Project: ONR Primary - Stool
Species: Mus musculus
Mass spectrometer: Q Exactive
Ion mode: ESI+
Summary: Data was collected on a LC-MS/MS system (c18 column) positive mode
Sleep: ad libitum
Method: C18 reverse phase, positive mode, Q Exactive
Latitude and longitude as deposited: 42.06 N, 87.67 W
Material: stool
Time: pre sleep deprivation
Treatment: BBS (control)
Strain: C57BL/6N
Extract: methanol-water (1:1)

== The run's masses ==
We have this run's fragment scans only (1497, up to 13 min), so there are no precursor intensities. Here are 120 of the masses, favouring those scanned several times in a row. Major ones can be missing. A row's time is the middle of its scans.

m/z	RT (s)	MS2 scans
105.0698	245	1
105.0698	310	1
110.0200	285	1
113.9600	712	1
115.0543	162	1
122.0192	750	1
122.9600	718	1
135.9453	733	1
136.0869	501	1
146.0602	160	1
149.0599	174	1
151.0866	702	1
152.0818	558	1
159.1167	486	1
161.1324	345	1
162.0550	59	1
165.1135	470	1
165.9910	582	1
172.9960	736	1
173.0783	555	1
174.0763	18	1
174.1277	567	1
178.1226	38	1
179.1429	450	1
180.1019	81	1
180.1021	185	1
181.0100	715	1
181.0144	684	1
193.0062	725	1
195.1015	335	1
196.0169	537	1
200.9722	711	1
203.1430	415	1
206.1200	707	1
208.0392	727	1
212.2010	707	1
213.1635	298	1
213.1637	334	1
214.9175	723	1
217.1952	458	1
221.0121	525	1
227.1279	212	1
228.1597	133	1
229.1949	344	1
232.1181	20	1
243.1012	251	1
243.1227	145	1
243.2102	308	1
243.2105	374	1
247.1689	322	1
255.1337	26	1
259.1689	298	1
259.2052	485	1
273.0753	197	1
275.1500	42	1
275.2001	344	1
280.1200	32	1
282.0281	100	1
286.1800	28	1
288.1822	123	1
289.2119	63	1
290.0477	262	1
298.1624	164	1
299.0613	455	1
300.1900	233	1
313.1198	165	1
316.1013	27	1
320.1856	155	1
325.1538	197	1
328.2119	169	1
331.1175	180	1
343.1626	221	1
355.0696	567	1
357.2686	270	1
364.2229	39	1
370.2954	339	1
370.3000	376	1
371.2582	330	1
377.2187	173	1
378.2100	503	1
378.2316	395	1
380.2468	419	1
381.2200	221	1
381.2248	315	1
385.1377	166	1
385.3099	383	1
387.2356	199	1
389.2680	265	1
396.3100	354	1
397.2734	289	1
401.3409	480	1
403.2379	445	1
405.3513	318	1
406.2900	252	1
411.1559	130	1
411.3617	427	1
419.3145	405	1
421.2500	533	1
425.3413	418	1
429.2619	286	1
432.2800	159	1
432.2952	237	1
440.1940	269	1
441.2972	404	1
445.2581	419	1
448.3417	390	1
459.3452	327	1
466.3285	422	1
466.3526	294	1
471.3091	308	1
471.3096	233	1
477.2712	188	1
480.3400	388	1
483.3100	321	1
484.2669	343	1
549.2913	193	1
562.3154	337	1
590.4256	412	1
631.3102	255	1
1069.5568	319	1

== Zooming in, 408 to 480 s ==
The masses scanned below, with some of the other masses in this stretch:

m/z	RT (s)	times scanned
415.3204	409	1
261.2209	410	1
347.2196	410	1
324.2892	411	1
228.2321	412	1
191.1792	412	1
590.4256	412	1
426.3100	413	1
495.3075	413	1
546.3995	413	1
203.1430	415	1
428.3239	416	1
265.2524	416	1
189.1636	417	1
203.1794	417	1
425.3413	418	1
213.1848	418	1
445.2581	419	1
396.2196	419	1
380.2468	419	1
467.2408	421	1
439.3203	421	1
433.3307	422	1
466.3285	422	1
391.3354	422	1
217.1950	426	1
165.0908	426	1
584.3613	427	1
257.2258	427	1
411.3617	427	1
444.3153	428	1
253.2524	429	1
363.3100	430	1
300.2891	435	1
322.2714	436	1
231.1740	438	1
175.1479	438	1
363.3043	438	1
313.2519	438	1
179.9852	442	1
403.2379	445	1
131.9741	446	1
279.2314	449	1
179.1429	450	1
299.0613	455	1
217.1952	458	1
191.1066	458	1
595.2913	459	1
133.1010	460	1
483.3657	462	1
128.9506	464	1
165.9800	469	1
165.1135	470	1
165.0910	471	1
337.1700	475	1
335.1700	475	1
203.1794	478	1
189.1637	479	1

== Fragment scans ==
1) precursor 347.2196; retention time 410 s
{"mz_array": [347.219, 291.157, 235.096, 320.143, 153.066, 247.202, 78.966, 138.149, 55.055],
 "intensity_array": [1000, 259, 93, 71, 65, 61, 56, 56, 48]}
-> Tentative composition C19H32NaO4+. A better scan would help confirm this.
Ranked candidates for C19H32O4 [M+Na]+:
  Pironetin, CC=CCC(C)C(OC)C(C)C(O)CC1OC(=O)C=CC1CC 25%
  none of these 75%

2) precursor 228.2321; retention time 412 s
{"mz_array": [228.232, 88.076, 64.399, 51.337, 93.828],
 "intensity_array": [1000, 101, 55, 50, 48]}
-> The ion is C14H30NO+. A better scan would help confirm this.

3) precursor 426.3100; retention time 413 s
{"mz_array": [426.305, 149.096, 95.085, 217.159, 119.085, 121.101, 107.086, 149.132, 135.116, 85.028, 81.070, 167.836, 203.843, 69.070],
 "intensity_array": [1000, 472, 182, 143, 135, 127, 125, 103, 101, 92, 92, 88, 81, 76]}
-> Tentative composition C28H41O3+. What was isolated is the M+1 isotope of that ion.

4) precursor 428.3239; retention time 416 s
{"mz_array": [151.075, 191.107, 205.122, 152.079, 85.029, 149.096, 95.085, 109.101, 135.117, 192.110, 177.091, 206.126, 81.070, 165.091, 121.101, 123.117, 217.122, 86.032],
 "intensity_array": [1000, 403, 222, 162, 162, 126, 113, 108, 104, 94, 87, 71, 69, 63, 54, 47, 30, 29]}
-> The ion is C28H43O3+. What was isolated is the M+1 isotope of that ion.

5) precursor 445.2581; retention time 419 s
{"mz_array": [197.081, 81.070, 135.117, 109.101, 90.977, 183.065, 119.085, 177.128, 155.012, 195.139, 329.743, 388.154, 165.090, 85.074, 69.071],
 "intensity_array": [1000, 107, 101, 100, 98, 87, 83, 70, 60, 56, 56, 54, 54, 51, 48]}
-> Assigned ions: 197.081 C10H13O4+, 135.117 C10H15+, 81.070 C6H9+. Tentative composition C26H37O6+.

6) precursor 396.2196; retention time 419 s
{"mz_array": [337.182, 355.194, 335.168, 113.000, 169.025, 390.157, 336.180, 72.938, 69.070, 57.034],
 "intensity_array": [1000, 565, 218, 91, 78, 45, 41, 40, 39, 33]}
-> Tentative formulas, best first: C21H34NO4S+, score 0.70. Top candidate: [M+H]+ of C21H33NO4S.

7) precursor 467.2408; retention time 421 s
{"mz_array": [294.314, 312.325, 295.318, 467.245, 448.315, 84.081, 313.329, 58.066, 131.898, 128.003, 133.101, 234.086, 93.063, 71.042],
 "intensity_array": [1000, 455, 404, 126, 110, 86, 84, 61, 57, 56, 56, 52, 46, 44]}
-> Tentative composition C26H36NaO6+. This ion alone may not settle the call. Much of the strong signal is not assigned to this ion.

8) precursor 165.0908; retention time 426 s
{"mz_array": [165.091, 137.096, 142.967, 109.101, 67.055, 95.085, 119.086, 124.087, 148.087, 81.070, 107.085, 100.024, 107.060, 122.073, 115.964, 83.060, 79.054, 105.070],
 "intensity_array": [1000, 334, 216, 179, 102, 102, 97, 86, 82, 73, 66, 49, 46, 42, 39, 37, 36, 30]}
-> [M+H]+ of C10H12O2; best candidate, uncertain: Duroquinone, CC1=C(C)C(=O)C(C)=C(C)C1=O.
Ranked candidates for C10H12O2 [M+H]+:
  Duroquinone, CC1=C(C)C(=O)C(C)=C(C)C1=O 60%
  CC1=C2CCC(C)C=C2OC1=O 4%
  none of these 36%

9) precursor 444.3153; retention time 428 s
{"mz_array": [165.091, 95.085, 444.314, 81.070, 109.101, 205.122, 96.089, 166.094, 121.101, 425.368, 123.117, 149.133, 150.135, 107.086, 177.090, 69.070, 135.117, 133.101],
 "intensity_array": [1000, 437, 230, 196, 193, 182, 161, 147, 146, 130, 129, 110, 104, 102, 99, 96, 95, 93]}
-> Low-mass fragments fit 123.117 C9H15+, 121.101 C9H13+, 109.101 C8H13+, 95.085 C7H11+, 81.070 C6H9+.

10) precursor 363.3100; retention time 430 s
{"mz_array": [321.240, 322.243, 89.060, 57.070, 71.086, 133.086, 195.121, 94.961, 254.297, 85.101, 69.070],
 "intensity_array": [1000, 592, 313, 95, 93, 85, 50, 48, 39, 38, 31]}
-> The ion is C20H43O5+. Much of the strong signal is not assigned to this ion.

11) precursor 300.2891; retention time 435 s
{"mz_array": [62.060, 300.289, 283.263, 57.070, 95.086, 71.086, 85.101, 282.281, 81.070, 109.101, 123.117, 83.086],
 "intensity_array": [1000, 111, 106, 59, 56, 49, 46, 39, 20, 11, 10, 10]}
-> Assigned product ions: 283.263 C18H35O2+, 62.060 C2H8NO+. Palmitoylethanolamide, C18H37NO2, [M+H]+, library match (level 2). SMILES CCCCCCCCCCCCCCCC(=O)NCCO Lipid shorthand: NAE 16:0. The spectrum does not place double bonds or branches.

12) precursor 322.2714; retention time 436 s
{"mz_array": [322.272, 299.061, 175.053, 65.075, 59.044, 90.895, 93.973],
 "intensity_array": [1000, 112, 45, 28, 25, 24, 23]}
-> Comes out with scan 11, and the two masses fit one molecule, C18H37NO2, as [M+H]+ there and [M+Na]+ here. That would make the ion C18H37NNaO2+.

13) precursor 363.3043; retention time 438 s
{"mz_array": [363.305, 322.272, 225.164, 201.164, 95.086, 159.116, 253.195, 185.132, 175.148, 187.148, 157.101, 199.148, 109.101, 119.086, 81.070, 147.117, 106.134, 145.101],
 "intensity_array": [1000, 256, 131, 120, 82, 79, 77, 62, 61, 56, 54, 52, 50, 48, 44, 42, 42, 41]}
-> Tentative composition C27H39+. A better scan would help confirm this.

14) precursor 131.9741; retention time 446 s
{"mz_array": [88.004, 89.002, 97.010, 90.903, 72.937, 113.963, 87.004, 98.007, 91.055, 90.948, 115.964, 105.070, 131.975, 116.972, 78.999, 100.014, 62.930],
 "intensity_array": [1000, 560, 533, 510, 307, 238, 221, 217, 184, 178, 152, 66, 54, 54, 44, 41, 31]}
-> Losses from the precursor: H2O to 113.963.

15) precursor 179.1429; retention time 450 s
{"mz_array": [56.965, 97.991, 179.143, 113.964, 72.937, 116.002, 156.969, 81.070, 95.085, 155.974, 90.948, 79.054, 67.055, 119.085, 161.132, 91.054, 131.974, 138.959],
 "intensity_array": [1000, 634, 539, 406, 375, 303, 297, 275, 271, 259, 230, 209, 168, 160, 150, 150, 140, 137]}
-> Fragments: 95.085 C7H11+, 81.070 C6H9+, 79.054 C6H7+. Ion C12H19O+, likely [M+H]+ of C12H18O; structure open. Much of the strong signal is not assigned to this ion.

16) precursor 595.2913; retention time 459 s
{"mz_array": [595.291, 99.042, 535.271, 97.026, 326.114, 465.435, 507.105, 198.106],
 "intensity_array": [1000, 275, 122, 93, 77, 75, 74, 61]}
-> Tentative formulas, best first: C29H48NaO9S+, score 0.25. Losses from the precursor: C2H4O2 to 535.271.

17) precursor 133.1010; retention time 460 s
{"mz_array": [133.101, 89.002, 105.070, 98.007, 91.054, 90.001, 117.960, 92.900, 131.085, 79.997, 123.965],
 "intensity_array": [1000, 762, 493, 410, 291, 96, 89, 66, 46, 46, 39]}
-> Assigned product ions: 105.070 C8H9+, 91.054 C7H7+. The ion is C10H13+.

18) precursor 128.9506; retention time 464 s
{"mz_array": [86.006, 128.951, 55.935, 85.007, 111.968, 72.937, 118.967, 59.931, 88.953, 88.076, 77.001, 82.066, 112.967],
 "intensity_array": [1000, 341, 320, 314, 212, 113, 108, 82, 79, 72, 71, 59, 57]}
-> Reads as inorganic or metal-containing ion. A better scan would help confirm this.

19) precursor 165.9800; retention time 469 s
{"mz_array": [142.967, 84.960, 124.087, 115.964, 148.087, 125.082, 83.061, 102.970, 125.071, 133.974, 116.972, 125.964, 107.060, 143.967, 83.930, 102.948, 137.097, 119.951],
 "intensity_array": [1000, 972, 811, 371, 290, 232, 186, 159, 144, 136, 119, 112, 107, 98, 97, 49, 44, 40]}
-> Reads as inorganic or metal-containing ion.

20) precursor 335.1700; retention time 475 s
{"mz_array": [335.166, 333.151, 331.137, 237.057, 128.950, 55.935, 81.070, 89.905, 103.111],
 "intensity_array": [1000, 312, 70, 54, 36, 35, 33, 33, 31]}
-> Low-mass fragments fit 103.111 C6H15O+, 81.070 C6H9+.

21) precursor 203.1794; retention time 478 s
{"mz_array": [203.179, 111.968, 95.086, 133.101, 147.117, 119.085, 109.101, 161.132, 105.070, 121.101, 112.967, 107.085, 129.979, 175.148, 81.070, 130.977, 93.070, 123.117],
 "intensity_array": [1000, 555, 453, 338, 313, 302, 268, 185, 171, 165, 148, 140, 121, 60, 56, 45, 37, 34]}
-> Assigned product ions: 147.117 C11H15+, 133.101 C10H13+, 119.085 C9H11+, 95.086 C7H11+. The ion is C15H23+.

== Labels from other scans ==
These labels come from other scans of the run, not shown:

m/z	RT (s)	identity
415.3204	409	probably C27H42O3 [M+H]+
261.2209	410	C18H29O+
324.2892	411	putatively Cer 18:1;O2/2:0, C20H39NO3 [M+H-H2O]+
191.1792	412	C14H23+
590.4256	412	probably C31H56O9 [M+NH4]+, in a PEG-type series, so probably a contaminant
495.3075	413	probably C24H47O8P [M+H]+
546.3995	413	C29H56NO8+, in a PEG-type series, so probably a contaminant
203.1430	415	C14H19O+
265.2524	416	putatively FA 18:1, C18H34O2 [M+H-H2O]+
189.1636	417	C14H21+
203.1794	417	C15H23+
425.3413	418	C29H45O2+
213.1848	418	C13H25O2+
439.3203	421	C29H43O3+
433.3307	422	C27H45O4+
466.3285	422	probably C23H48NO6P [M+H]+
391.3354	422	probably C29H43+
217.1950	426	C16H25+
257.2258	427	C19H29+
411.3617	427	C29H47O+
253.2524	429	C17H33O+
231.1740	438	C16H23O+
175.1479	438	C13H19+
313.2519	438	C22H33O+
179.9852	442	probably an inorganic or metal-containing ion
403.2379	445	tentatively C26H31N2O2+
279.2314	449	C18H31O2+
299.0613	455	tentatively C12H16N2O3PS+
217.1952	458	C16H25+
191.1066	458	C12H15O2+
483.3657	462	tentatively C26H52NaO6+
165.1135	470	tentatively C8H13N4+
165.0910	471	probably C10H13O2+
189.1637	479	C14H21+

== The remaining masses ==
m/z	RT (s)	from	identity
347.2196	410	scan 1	tentatively C19H32NaO4+
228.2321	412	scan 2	probably C14H30NO+
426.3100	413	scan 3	perhaps an isotope peak of C28H41O3+
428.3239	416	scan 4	perhaps an isotope peak of C28H43O3+
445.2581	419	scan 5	tentatively C26H37O6+
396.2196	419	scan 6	unlabelled
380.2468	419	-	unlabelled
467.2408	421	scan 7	tentatively C26H36NaO6+ (the spectrum may be mixed)
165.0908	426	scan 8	tentatively Duroquinone, C10H12O2 [M+H]+
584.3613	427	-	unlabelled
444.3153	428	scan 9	unlabelled
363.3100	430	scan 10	probably C20H43O5+ (the spectrum may be mixed)
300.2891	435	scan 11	putatively Palmitoylethanolamide or an isomer, C18H37NO2 [M+H]+
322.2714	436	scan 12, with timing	probably [M+Na]+ of the molecule that gives 300.2891 (putatively Palmitoylethanolamide or an isomer)
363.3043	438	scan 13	tentatively C27H39+
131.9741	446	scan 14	unlabelled
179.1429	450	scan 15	probably C12H18O [M+H]+ (the spectrum may be mixed)
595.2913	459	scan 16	unlabelled
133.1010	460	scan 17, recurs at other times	probably C10H13+ (perhaps background, or a peak's tail)
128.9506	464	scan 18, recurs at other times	probably an inorganic or metal-containing ion (perhaps background, or a peak's tail)
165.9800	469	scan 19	probably an inorganic or metal-containing ion
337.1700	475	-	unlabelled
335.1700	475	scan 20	unlabelled
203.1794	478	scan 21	C15H23+

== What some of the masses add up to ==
- At 435 s, 2 masses probably come from one molecule, putatively Palmitoylethanolamide or an isomer (C18H37NO2): 300.2891 [M+H]+ and 322.2714 [M+Na]+.